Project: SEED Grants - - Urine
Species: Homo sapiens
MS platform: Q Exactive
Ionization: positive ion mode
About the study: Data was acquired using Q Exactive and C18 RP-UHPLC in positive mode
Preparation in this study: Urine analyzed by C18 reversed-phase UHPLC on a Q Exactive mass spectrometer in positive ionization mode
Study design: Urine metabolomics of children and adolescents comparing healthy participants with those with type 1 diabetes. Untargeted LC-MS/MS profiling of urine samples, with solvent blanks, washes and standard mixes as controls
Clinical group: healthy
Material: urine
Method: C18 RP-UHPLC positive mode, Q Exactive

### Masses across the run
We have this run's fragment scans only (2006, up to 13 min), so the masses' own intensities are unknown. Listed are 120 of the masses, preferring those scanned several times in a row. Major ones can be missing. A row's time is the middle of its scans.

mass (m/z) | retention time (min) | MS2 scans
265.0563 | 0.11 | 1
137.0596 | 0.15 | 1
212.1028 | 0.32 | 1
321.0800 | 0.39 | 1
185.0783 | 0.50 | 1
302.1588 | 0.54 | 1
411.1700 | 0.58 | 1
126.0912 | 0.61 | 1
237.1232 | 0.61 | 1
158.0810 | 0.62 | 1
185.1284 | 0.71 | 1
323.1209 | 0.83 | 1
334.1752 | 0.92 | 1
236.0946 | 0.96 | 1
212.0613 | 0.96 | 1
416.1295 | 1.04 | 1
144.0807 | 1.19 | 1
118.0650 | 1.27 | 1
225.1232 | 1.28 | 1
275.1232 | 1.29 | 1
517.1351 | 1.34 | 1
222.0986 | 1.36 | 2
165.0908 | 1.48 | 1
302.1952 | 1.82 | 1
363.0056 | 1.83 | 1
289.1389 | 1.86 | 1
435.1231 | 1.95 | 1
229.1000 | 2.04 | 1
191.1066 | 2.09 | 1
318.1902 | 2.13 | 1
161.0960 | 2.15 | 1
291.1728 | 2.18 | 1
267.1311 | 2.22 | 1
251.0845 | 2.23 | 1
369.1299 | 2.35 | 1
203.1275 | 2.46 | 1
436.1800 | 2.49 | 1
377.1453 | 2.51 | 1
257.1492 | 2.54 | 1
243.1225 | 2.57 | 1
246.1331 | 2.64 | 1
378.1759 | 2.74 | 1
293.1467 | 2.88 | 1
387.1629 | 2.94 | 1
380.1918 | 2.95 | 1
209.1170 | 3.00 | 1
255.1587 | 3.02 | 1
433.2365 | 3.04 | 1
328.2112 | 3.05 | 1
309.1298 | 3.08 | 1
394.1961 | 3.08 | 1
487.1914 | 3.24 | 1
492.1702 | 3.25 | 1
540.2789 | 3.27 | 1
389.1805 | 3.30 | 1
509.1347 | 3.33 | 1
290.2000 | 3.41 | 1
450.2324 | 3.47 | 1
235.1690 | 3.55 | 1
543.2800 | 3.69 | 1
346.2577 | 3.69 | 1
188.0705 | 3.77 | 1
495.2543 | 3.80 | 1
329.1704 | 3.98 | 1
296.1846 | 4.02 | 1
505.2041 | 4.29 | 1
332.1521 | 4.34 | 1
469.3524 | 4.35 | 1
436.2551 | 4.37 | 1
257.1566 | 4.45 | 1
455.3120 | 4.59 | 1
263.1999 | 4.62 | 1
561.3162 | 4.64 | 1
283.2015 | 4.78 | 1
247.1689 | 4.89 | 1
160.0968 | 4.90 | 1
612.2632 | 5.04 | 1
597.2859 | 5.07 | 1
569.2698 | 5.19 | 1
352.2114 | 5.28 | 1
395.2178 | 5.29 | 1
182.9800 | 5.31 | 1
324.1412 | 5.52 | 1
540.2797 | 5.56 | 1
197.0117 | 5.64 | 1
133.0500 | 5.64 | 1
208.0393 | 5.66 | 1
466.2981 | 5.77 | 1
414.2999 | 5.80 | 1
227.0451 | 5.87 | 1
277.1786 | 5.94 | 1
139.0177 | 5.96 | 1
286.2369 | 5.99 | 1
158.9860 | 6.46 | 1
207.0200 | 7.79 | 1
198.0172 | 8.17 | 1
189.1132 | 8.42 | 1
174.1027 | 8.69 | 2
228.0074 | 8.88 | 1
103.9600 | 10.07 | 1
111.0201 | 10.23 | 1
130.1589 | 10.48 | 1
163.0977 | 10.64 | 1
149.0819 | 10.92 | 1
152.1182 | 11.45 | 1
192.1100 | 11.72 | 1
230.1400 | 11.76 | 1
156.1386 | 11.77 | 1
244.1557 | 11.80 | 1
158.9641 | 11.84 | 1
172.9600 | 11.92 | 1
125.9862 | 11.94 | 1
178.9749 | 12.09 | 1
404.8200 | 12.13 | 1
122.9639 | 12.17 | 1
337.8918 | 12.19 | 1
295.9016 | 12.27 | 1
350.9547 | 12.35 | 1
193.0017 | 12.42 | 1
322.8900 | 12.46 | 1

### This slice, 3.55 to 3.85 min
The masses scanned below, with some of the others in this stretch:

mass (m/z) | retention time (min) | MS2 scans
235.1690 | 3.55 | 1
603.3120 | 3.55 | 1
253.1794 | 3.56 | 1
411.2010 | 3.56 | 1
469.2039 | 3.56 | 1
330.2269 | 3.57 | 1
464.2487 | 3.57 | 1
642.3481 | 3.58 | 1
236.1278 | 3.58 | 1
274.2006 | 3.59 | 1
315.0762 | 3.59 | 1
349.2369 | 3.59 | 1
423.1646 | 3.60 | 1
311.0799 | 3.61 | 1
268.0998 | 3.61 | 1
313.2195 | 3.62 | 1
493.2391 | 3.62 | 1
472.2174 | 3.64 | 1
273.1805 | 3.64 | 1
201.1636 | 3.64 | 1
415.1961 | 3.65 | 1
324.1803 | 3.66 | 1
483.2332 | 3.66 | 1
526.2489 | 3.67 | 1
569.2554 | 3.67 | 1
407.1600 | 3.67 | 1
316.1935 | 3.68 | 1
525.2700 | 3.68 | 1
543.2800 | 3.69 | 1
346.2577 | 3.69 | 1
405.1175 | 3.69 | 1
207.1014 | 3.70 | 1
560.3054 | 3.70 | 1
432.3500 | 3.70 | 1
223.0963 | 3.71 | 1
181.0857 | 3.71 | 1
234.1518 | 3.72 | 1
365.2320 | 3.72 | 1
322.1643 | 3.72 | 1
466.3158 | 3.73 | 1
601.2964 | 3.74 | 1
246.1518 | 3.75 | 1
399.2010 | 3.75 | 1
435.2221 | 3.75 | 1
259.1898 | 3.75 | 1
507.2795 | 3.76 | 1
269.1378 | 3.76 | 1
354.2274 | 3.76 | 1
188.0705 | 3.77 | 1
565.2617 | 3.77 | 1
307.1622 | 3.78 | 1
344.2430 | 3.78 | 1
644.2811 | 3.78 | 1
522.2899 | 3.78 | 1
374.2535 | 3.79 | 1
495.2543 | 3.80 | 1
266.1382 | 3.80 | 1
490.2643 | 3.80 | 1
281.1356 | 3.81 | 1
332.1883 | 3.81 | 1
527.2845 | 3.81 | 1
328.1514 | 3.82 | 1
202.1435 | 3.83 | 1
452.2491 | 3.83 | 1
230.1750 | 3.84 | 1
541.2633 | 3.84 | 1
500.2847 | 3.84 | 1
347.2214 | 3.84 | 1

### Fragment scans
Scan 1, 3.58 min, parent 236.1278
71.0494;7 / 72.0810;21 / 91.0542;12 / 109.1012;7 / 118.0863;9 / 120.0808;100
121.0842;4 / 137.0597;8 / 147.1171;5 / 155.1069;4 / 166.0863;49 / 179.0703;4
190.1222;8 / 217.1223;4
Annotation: Level 2: Phe-C4:0 | C13H17NO3 | [M+H]+ | CCCC(=O)NC(Cc1ccccc1)C(=O)O.
Peak assignments:
71.0494 = C4H7O+ (piece *C(=O)CCC)
72.0810 = C4H10N+ (C9H8O3 lost)
91.0542 = C7H7+ benzyl/tropylium
109.1012 = C8H13+ (C5H5NO3 lost)
118.0863 = C5H12NO2+ (C8H6O lost)
120.0808 = C8H10N+ phenylalanine immonium
137.0597 = C8H9O2+ (C5H9NO lost)
147.1171 = C11H15+ (C2H3NO3 lost)
155.1069 = C9H15O2+ (C4H3NO lost)
166.0863 = C9H12NO2+ (piece *NC(Cc1ccccc1)C(=O)O)
179.0703 = C10H11O3+ (C3H7N lost)
190.1222 = C12H16NO+ (CH2O2 lost)

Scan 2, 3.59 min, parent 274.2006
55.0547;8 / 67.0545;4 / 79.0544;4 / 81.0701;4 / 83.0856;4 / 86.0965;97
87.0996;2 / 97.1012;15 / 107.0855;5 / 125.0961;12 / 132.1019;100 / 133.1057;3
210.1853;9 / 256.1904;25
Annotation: Level 3: related to the [M+H]+ ion of 3-hydroxylauroyl leucine, CCCCCCCCCC(O)CC(=O)NC(CC(C)C)C(=O)O, with -C4H8 (-56.0626 Da). (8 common, 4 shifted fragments) Likely C14H27NO4, observed as [M+H]+. Most simply C4H8 fewer (shorter chain), position undetermined.
Peak assignments:
55.0547 = C4H7+
67.0545 = C5H7+
81.0701 = C6H9+ (C8H19NO4 lost)
83.0856 = C6H11+ (C8H17NO4 lost)
86.0965 = C5H12N+ (C9H16O4 lost)
97.1012 = C7H13+ (C7H15NO4 lost)
107.0855 = C8H11+
125.0961 = C8H13O+ (C6H15NO3 lost)
132.1019 = C6H14NO2+ (C8H14O2 lost)
210.1853 = C13H24NO+ (CH2O2 + H2O lost)
256.1904 = C14H26NO3+ (H2O lost)

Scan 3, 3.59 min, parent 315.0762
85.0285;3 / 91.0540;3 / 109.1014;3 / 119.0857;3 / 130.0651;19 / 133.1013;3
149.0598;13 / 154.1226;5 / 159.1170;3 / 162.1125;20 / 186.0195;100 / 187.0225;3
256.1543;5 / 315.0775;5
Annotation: By mass alone: 130.0651 C9H8N+. Commonly read as 130.0651 (indole methylene), though other structures fit. No confident formula. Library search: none.

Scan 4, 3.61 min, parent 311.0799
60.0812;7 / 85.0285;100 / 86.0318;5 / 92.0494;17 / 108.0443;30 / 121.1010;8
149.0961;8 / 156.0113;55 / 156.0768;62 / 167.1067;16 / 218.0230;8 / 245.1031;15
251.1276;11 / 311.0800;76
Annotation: Ion formula C12H15N4O4S+; adduct and structure open. Estimated probability 1.00.
Peak assignments:
60.0812 = C3H10N+
85.0285 = C4H5O2+
92.0494 = C6H6N+
108.0443 = C6H6NO+
121.1010 = C9H13+ (C3H2N4O4S lost)
149.0961 = C10H13O+ (C2H2N4O3S lost)
156.0113 = C6H6NO2S+ (C6H9N3O2 lost)
156.0768 = C6H10N3O2+ (C6H5NO2S lost)
167.1067 = C10H15O2+ (C2N4O2S lost)
218.0230 = C6H8N3O4S+ (C6H7N lost)
245.1031 = C12H13N4O2+ (H2O2S lost)
311.0800 = C12H15N4O4S+ precursor

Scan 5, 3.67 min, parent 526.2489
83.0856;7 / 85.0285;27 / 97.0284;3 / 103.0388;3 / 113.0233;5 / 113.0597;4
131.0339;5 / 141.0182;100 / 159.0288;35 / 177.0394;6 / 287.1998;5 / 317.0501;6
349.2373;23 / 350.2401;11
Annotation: C22H40NO13+; most likely C22H36O13 as [M+NH4]+. No structure assigned. Estimated probability 0.94.
Peak assignments:
83.0856 = C6H11+
85.0285 = C4H5O2+
113.0233 = C5H5O3+
113.0597 = C6H9O2+
131.0339 = C5H7O4+
141.0182 = C6H5O4+
159.0288 = C6H7O5+
177.0394 = C6H9O6+
287.1998 = C19H27O2+
349.2373 = C21H33O4+

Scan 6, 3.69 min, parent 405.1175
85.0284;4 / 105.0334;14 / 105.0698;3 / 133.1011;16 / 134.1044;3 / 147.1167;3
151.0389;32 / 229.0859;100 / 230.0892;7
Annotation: C20H21O9+; most likely C20H20O9 as [M+H]+. No structure assigned. Estimated probability 0.98.
Peak assignments:
85.0284 = C4H5O2+
105.0334 = C7H5O+
133.1011 = C10H13+
151.0389 = C8H7O3+
229.0859 = C14H13O3+ (C6H8O6 lost)
Chance of each structure for C20H20O9 [M+H]+:
COc1ccc(C(=O)c2ccccc2)c(OC2OC(C(=O)O)C(O)C(O)C2O)c1 (in silico), p=0.20
other, p=0.80

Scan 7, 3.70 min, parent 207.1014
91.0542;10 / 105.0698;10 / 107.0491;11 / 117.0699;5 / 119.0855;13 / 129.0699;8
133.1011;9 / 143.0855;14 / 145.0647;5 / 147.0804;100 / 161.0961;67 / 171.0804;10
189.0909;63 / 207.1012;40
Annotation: Ion formula C12H15O3+; adduct and structure open. Estimated probability 1.00.
Peak assignments:
91.0542 = C7H7+ (C5H8O3 lost)
105.0698 = C8H9+ (C4H6O3 lost)
107.0491 = C7H7O+ (C5H8O2 lost)
117.0699 = C9H9+ (C3H6O3 lost)
119.0855 = C9H11+ (C3H4O3 lost)
129.0699 = C10H9+ (C2H6O3 lost)
133.1011 = C10H13+ (C2H2O3 lost)
143.0855 = C11H11+ (CH2O2 + H2O lost)
145.0647 = C10H9O+ (C2H6O2 lost)
147.0804 = C10H11O+ (C2H4O2 lost)
161.0961 = C11H13O+ (CH2O2 lost)
171.0804 = C12H11O+ (2 H2O lost)
189.0909 = C12H13O2+ (H2O lost)
207.1012 = C12H15O3+ precursor

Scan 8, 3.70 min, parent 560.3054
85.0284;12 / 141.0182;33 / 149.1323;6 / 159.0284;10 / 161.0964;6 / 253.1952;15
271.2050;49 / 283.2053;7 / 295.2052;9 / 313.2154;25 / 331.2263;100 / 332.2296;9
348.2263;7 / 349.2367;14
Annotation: C27H46NO11+; most likely C27H42O11 as [M+NH4]+. No structure assigned. Estimated probability 0.91. Class: Steroids and steroid derivatives.
Peak assignments:
85.0284 = C4H5O2+
141.0182 = C6H5O4+
149.1323 = C11H17+
159.0284 = C6H7O5+
161.0964 = C11H13O+
253.1952 = C19H25+
271.2050 = C19H27O+
283.2053 = C20H27O+
295.2052 = C21H27O+
331.2263 = C21H31O3+
349.2367 = C21H33O4+
Chance of each structure for C27H42O11 [M+NH4]+:
Cortolone-3-glucuronide, CC12CC(OC3OC(C(=O)O)C(O)C(O)C3O)CCC1CCC1C2C(=O)CC2(C)C1CCC2(O)C(O)CO, p=0.44
CC12CCC(OC3OC(C(=O)O)C(O)C(O)C3O)CC1CCC1C2C(=O)CC2(C)C1CCC2(O)C(O)CO, p=0.18
other, p=0.38

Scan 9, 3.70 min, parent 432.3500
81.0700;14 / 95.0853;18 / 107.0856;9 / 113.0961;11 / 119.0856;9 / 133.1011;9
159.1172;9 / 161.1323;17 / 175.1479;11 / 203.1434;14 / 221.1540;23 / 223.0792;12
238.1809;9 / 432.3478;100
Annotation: By mass alone: 161.1323 C12H17+, 159.1172 C12H15+, 133.1011 C10H13+, 119.0856 C9H11+, 113.0961 C7H13O+, 107.0856 C8H11+, 95.0853 C7H11+, 81.0700 C6H9+. Formula candidates: C24H50NO3S+ 0.40. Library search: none.

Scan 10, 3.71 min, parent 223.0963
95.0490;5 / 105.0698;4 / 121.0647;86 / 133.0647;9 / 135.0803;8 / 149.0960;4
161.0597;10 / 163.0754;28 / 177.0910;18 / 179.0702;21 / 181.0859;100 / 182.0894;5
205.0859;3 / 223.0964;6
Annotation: Ion formula C12H15O4+; adduct and structure open. Estimated probability 1.00.
Peak assignments:
95.0490 = C6H7O+ (C6H8O3 lost)
105.0698 = C8H9+ (C4H6O4 lost)
121.0647 = C8H9O+ (C4H6O3 lost)
133.0647 = C9H9O+ (C3H6O3 lost)
135.0803 = C9H11O+ (C3H4O3 lost)
149.0960 = C10H13O+ (C2H2O3 lost)
161.0597 = C10H9O2+ (C2H6O2 lost)
163.0754 = C10H11O2+ (C2H4O2 lost)
177.0910 = C11H13O2+ (CH2O2 lost)
179.0702 = C10H11O3+ (C2H4O lost)
181.0859 = C10H13O3+ (C2H2O lost)
223.0964 = C12H15O4+ precursor

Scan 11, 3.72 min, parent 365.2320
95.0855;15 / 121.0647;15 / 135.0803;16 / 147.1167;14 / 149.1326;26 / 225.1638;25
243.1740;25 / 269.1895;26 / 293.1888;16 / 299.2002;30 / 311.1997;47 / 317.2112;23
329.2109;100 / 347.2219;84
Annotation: Ion formula C21H33O5+; adduct and structure open. Estimated probability 1.00. Class: Steroids and steroid derivatives.
Peak assignments:
95.0855 = C7H11+
121.0647 = C8H9O+
135.0803 = C9H11O+
147.1167 = C11H15+
149.1326 = C11H17+
243.1740 = C17H23O+ (C4H10O4 lost)
269.1895 = C19H25O+
293.1888 = C21H25O+
299.2002 = C20H27O2+
311.1997 = C21H27O2+ (3 H2O lost)
317.2112 = C20H29O3+ (CH4O2 lost)
329.2109 = C21H29O3+ (2 H2O lost)
347.2219 = C21H31O4+ (H2O lost)

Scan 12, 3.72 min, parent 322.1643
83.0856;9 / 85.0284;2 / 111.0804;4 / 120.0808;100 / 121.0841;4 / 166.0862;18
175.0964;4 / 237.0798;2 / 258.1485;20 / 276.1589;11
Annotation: C17H24NO5+; most likely C17H23NO5 as [M+H]+. No structure assigned. Estimated probability 0.98.
Peak assignments:
83.0856 = C6H11+
120.0808 = C8H10N+
166.0862 = C9H12NO2+ (C8H12O3 lost)
258.1485 = C16H20NO2+ (CH2O2 + H2O lost)
276.1589 = C16H22NO3+ (CH2O2 lost)
Chance of each structure for C17H23NO5 [M+H]+:
O=C(O)CCCCCCC(=O)NC(Cc1ccccc1)C(=O)O (in silico), p=0.15
other, p=0.85

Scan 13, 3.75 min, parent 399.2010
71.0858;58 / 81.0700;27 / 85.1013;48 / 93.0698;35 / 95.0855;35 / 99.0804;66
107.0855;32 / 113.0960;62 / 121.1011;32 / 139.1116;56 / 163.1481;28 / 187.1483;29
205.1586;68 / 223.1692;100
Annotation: Ion formula C20H31O8+; adduct and structure open. Estimated probability 0.93.
Peak assignments:
71.0858 = C5H11+
81.0700 = C6H9+
85.1013 = C6H13+
93.0698 = C7H9+
95.0855 = C7H11+
99.0804 = C6H11O+
107.0855 = C8H11+
113.0960 = C7H13O+
121.1011 = C9H13+
139.1116 = C9H15O+
163.1481 = C12H19+
187.1483 = C14H19+
205.1586 = C14H21O+ (C6H10O7 lost)
223.1692 = C14H23O2+ (C6H8O6 lost)

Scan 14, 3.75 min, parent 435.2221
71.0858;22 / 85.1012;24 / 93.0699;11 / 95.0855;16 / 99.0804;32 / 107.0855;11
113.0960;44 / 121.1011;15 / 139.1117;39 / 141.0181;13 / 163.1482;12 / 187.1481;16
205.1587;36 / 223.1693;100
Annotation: C20H35O10+; most likely C20H34O10 as [M+H]+. No structure assigned. Estimated probability 0.92. Class: Fatty Acyls.
Peak assignments:
71.0858 = C5H11+
85.1012 = C6H13+
93.0699 = C7H9+
95.0855 = C7H11+
99.0804 = C6H11O+
107.0855 = C8H11+
113.0960 = C7H13O+
121.1011 = C9H13+
139.1117 = C9H15O+
141.0181 = C6H5O4+
163.1482 = C12H19+
187.1481 = C14H19+
205.1587 = C14H21O+
223.1693 = C14H23O2+

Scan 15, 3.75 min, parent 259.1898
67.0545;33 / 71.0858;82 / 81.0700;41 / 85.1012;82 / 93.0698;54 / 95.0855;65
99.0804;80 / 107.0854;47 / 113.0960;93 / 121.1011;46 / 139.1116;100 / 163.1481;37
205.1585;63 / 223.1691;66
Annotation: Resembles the [M+H]+ spectrum of FA 18:1;O2 (m/z 315.2530); the precursor differs by -C4H8. (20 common, 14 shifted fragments) So [M+H]+ of C14H26O4. Treat the relationship as a lead only.
Peak assignments:
67.0545 = C5H7+ (C9H20O4 lost)
71.0858 = C5H11+ (C9H16O4 lost)
81.0700 = C6H9+ (C8H18O4 lost)
85.1012 = C6H13+ (C8H14O4 lost)
93.0698 = C7H9+
95.0855 = C7H11+ (C7H16O4 lost)
99.0804 = C6H11O+ (C8H16O3 lost)
107.0854 = C8H11+
113.0960 = C7H13O+ (C7H14O3 lost)
121.1011 = C9H13+
163.1481 = C12H19+
205.1585 = C14H21O+ (3 H2O lost)
223.1691 = C14H23O2+ (2 H2O lost)

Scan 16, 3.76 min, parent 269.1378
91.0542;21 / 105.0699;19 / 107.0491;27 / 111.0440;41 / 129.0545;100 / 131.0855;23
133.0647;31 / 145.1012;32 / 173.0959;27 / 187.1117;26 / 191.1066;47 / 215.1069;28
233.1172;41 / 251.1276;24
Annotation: C14H21O5+; most likely C14H20O5 as [M+H]+. No structure assigned. Estimated probability 0.81.
Peak assignments:
91.0542 = C7H7+ (C7H14O5 lost)
105.0699 = C8H9+ (C6H12O5 lost)
107.0491 = C7H7O+ (C7H14O4 lost)
111.0440 = C6H7O2+ (C8H14O3 lost)
129.0545 = C6H9O3+ (C8H12O2 lost)
131.0855 = C10H11+ (C4H10O5 lost)
133.0647 = C9H9O+ (C5H12O4 lost)
145.1012 = C11H13+ (C3H8O5 lost)
173.0959 = C12H13O+
187.1117 = C13H15O+
191.1066 = C12H15O2+ (C2H6O3 lost)
215.1069 = C14H15O2+ (3 H2O lost)
233.1172 = C14H17O3+ (2 H2O lost)
251.1276 = C14H19O4+ (H2O lost)

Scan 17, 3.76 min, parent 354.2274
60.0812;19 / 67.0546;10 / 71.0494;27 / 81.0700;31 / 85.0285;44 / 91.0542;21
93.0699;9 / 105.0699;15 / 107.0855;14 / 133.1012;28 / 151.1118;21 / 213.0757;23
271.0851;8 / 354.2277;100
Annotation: CAR 12:3;O, C19H31NO5, [M+H]+; acylcarnitine by its class-specific fragments. The places of the oxygens and of any double bond are not determined.
Peak assignments:
60.0812 = C3H10N+
67.0546 = C5H7+
71.0494 = C4H7O+
81.0700 = C6H9+
85.0285 = C4H5O2+
91.0542 = C7H7+
93.0699 = C7H9+
105.0699 = C8H9+
107.0855 = C8H11+
133.1012 = C10H13+
151.1118 = C10H15O+
213.0757 = C10H13O5+ (C9H19N lost)
354.2277 = C19H32NO5+ precursor

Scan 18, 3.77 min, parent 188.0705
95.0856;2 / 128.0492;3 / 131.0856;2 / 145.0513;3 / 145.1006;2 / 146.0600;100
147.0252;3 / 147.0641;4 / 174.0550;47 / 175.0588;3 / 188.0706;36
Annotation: Ion formula C11H10NO2+; adduct and structure open. Estimated probability 1.00.
Peak assignments:
146.0600 = C9H8NO+ (C2H2O lost)
174.0550 = C10H8NO2+ (CH2 lost)
188.0706 = C11H10NO2+ precursor

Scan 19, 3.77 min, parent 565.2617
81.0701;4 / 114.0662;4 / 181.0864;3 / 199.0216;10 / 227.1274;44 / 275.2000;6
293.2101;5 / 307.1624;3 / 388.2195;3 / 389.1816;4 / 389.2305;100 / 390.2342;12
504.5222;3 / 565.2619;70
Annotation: Appears at about the same time as scan 8, and together they fit one molecule, C27H42O11, as [M+NH4]+ there and [M+Na]+ here. The ion is then C27H42NaO11+.
Peak assignments:
199.0216 = C6H8NaO6+
227.1274 = C12H19O4+
275.2000 = C18H27O2+
389.2305 = C21H34NaO5+ (C6H8O6 lost)
565.2619 = C27H42NaO11+ precursor
Chance of each structure for C27H42O11 [M+Na]+:
Cortolone-3-glucuronide, CC12CC(OC3OC(C(=O)O)C(O)C(O)C3O)CCC1CCC1C2C(=O)CC2(C)C1CCC2(O)C(O)CO, p=0.41
CC12CCC(O)CC1CCC1C2C(O)CC2(C)C1CCC2(O)C(=O)COC1OC(C(=O)O)C(O)C(O)C1O, p=0.20
CC12CCC(OC3OC(C(=O)O)C(O)C(O)C3O)CC1CCC1C2C(=O)CC2(C)C1CCC2(O)C(O)CO, p=0.09
other, p=0.30

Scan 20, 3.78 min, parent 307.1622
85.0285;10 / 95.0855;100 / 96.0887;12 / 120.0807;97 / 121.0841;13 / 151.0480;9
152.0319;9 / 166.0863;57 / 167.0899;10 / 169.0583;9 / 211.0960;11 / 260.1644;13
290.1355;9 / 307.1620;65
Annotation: C14H24N2NaO4+; most likely C14H24N2O4 as [M+Na]+. No structure assigned. Estimated probability 0.91. Class: Carboxylic acids and derivatives.
Peak assignments:
85.0285 = C4H5O2+
95.0855 = C7H11+
120.0807 = C8H10N+ (C6H14NNaO4 lost)
151.0480 = C5H8N2NaO2+ (C9H16O2 lost)
152.0319 = C5H7NNaO3+ (C9H17NO lost)
166.0863 = C9H12NO2+ (C5H12NNaO2 lost)
169.0583 = C5H10N2NaO3+ (C9H14O lost)
211.0960 = C11H15O4+ (C3H9N2Na lost)
290.1355 = C14H21NNaO4+ (NH3 lost)
307.1620 = C14H24N2NaO4+ precursor

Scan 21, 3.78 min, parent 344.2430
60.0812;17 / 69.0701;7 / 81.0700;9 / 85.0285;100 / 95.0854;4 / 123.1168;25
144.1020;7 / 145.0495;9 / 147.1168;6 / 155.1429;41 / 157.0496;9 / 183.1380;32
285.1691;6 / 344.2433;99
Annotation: Lipid: CAR 11:1;O (C18H33NO5, [M+H]+).
Peak assignments:
60.0812 = C3H10N+
69.0701 = C5H9+
81.0700 = C6H9+
85.0285 = C4H5O2+
95.0854 = C7H11+
123.1168 = C9H15+
144.1020 = C7H14NO2+
145.0495 = C6H9O4+ (C12H25NO lost)
147.1168 = C11H15+
155.1429 = C10H19O+ (C8H15NO4 lost)
157.0496 = C7H9O4+ (C11H25NO lost)
183.1380 = C11H19O2+ (C7H15NO3 lost)
285.1691 = C15H25O5+ (C3H9N lost)
344.2433 = C18H34NO5+ precursor

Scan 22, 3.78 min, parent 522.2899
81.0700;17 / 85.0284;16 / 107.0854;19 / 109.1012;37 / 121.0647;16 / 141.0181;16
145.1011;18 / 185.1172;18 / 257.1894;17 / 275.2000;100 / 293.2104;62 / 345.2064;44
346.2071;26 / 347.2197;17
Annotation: C24H44NO11+; most likely C24H40O11 as [M+NH4]+. No structure assigned. Estimated probability 0.97. Class: Fatty Acyls.
Peak assignments:
81.0700 = C6H9+
85.0284 = C4H5O2+
107.0854 = C8H11+
109.1012 = C8H13+
121.0647 = C8H9O+
141.0181 = C6H5O4+
145.1011 = C11H13+
185.1172 = C10H17O3+
257.1894 = C18H25O+
275.2000 = C18H27O2+
293.2104 = C18H29O3+
345.2064 = C21H29O4+

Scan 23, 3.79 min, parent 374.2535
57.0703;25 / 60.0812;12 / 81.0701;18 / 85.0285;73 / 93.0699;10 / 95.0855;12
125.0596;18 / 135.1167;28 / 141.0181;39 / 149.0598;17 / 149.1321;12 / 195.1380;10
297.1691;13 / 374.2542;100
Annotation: Lipid: CAR 12:1;O2 (C19H35NO6, [M+H]+).
Peak assignments:
57.0703 = C4H9+
60.0812 = C3H10N+
81.0701 = C6H9+
85.0285 = C4H5O2+
93.0699 = C7H9+
95.0855 = C7H11+
125.0596 = C7H9O2+
135.1167 = C10H15+
141.0181 = C6H5O4+
149.0598 = C9H9O2+
149.1321 = C11H17+
195.1380 = C12H19O2+ (C7H17NO4 lost)
297.1691 = C16H25O5+
374.2542 = C19H36NO6+ precursor

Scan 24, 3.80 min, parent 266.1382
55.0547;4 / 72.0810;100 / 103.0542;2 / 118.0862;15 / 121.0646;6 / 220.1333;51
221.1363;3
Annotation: Ion formula C14H20NO4+; adduct and structure open. Estimated probability 1.00.
Peak assignments:
55.0547 = C4H7+
72.0810 = C4H10N+ (C10H10O4 lost)
118.0862 = C5H12NO2+ (C9H8O2 lost)
121.0646 = C8H9O+ (C6H11NO3 lost)
220.1333 = C13H18NO2+ (CH2O2 lost)

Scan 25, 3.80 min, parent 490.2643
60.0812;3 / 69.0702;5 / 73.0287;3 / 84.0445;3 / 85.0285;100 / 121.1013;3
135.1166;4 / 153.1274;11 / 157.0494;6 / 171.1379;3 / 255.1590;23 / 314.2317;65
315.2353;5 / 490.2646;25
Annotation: Ion formula C23H40NO10+; adduct and structure open. Estimated probability 0.94. Class: Fatty Acyls.
Peak assignments:
69.0702 = C5H9+
85.0285 = C4H5O2+
135.1166 = C10H15+
153.1274 = C10H17O+
157.0494 = C7H9O4+
255.1590 = C14H23O4+
314.2317 = C17H32NO4+ (C6H8O6 lost)
490.2646 = C23H40NO10+ precursor

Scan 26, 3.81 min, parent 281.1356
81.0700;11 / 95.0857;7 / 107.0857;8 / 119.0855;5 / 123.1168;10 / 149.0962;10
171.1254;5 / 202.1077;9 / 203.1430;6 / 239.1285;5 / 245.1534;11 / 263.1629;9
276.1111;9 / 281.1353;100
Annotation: Ion formula C13H22NaO5+; adduct and structure open. Another ion of the same compound would help confirm this. Estimated probability 0.91.
Peak assignments:
81.0700 = C6H9+
95.0857 = C7H11+ (C6H11NaO5 lost)
107.0857 = C8H11+ (C5H11NaO5 lost)
119.0855 = C9H11+
123.1168 = C9H15+ (C4H7NaO5 lost)
149.0962 = C10H13O+
239.1285 = C13H19O4+
281.1353 = C13H22NaO5+ precursor

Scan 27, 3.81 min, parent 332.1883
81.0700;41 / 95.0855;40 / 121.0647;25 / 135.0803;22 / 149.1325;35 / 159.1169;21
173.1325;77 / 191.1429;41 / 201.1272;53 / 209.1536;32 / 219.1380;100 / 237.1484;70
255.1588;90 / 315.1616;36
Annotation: Ion formula C16H30NO4S+; adduct and structure open. Estimated probability 0.90.
Peak assignments:
81.0700 = C6H9+
95.0855 = C7H11+
121.0647 = C8H9O+
135.0803 = C9H11O+
149.1325 = C11H17+ (C5H13NO4S lost)
159.1169 = C12H15+
173.1325 = C13H17+
191.1429 = C13H19O+
201.1272 = C14H17O+
209.1536 = C13H21O2+ (C3H9NO2S lost)
219.1380 = C14H19O2+
237.1484 = C14H21O3+
255.1588 = C14H23O4+ (C2H7NS lost)
315.1616 = C16H27O4S+ (NH3 lost)

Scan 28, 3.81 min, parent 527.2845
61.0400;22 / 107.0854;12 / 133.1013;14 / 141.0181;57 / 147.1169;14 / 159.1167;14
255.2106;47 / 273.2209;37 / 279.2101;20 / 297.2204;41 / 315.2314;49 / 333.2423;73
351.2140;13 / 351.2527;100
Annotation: C27H43O10+; most likely C27H42O10 as [M+H]+. No structure assigned. Estimated probability 0.97. Class: Steroids and steroid derivatives.
Peak assignments:
107.0854 = C8H11+
133.1013 = C10H13+
141.0181 = C6H5O4+
147.1169 = C11H15+
159.1167 = C12H15+
255.2106 = C19H27+
273.2209 = C19H29O+
279.2101 = C21H27+
297.2204 = C21H29O+
315.2314 = C21H31O2+
333.2423 = C21H33O3+ (C6H10O7 lost)
351.2527 = C21H35O4+ (C6H8O6 lost)

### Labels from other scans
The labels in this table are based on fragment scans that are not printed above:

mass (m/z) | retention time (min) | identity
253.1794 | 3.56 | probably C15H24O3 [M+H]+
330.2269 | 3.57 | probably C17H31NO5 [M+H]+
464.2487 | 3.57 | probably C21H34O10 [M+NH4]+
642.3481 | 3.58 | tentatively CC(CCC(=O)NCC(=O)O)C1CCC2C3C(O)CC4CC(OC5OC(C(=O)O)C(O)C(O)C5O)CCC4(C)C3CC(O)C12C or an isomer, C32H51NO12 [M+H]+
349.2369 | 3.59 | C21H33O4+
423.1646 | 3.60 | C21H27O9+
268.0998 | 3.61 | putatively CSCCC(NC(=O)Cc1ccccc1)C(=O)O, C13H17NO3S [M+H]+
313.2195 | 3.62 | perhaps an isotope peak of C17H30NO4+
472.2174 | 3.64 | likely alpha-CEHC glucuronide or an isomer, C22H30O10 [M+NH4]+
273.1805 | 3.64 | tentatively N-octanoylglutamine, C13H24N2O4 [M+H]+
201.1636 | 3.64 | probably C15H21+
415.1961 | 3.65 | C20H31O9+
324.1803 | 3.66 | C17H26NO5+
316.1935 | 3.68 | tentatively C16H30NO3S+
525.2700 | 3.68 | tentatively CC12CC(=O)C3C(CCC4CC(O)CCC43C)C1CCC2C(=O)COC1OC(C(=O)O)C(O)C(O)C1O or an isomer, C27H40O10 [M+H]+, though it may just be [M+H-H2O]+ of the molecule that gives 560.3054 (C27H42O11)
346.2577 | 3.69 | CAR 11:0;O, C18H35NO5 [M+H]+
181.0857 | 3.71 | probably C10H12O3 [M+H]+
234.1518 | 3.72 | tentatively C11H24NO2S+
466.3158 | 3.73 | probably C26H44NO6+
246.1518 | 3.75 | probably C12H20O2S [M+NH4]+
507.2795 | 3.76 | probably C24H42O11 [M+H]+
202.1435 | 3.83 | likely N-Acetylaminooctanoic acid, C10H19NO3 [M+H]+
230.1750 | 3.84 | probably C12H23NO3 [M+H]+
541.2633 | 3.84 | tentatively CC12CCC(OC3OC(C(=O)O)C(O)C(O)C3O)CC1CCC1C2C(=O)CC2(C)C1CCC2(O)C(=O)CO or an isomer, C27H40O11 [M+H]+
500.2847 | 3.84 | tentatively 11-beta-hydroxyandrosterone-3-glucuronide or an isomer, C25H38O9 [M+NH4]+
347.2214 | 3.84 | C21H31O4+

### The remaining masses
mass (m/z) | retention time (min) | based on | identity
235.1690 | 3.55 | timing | probably [M+H-H2O]+ of the molecule that gives 253.1794 (C15H24O3)
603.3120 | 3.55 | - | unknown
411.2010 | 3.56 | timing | probably [M+H-2H2O]+ of the molecule that gives 464.2487 (C21H34O10)
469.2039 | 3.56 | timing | probably [M+Na]+ of the molecule that gives 464.2487 (C21H34O10)
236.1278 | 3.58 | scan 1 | putatively Phe-C4:0, C13H17NO3 [M+H]+
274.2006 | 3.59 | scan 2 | probably C14H27NO4 [M+H]+
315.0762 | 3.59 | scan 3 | unknown
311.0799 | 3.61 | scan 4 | C12H15N4O4S+
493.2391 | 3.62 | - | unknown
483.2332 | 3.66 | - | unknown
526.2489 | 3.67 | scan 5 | probably C22H36O13 [M+NH4]+
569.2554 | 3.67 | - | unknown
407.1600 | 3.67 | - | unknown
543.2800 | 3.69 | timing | probably [M+H]+ of the molecule that gives 560.3054 (C27H42O11)
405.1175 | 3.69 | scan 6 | probably C20H20O9 [M+H]+
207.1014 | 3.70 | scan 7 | C12H15O3+
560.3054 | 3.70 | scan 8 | probably C27H42O11 [M+NH4]+
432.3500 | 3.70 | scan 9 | unknown
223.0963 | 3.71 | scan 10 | C12H15O4+
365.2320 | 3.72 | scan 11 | C21H33O5+
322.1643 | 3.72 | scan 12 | probably C17H23NO5 [M+H]+
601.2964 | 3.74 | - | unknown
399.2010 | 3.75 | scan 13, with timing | probably [M+H-2H2O]+ of the molecule that gives 435.2221 (C20H34O10)
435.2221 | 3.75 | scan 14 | probably C20H34O10 [M+H]+
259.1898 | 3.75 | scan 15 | probably C14H26O4 [M+H]+
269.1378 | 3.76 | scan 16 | probably C14H20O5 [M+H]+
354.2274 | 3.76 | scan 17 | CAR 12:3;O, C19H31NO5 [M+H]+
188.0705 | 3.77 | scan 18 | C11H10NO2+
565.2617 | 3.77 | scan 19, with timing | probably [M+Na]+ of the molecule that gives 560.3054 (C27H42O11)
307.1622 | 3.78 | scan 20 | probably C14H24N2O4 [M+Na]+
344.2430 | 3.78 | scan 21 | CAR 11:1;O, C18H33NO5 [M+H]+
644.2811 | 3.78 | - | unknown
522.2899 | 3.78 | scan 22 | probably C24H40O11 [M+NH4]+
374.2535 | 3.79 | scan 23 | CAR 12:1;O2, C19H35NO6 [M+H]+
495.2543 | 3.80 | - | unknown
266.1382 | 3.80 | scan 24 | C14H20NO4+
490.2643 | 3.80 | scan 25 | C23H40NO10+
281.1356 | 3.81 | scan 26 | probably C13H22NaO5+
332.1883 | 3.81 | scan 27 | C16H30NO4S+
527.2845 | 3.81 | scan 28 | probably C27H42O10 [M+H]+
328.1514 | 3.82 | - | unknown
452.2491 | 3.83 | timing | probably [M+NH4]+ of the molecule that gives 435.2221 (C20H34O10)

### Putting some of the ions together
- At 3.56 min, 2 masses probably come from one molecule, C15H24O3: 253.1794 [M+H]+ and 235.1690 [M+H-H2O]+.
- At 3.57 min, 3 masses probably come from one molecule, C21H34O10: 464.2487 [M+NH4]+, 469.2039 [M+Na]+ and 411.2010 [M+H-2H2O]+.
- At 3.70 min, 3 masses probably come from one molecule, C27H42O11: 560.3054 [M+NH4]+, 543.2800 [M+H]+ and 565.2617 [M+Na]+.
- At 3.75 min, 3 masses probably come from one molecule, C20H34O10: 435.2221 [M+H]+, 452.2491 [M+NH4]+ and 399.2010 [M+H-2H2O]+.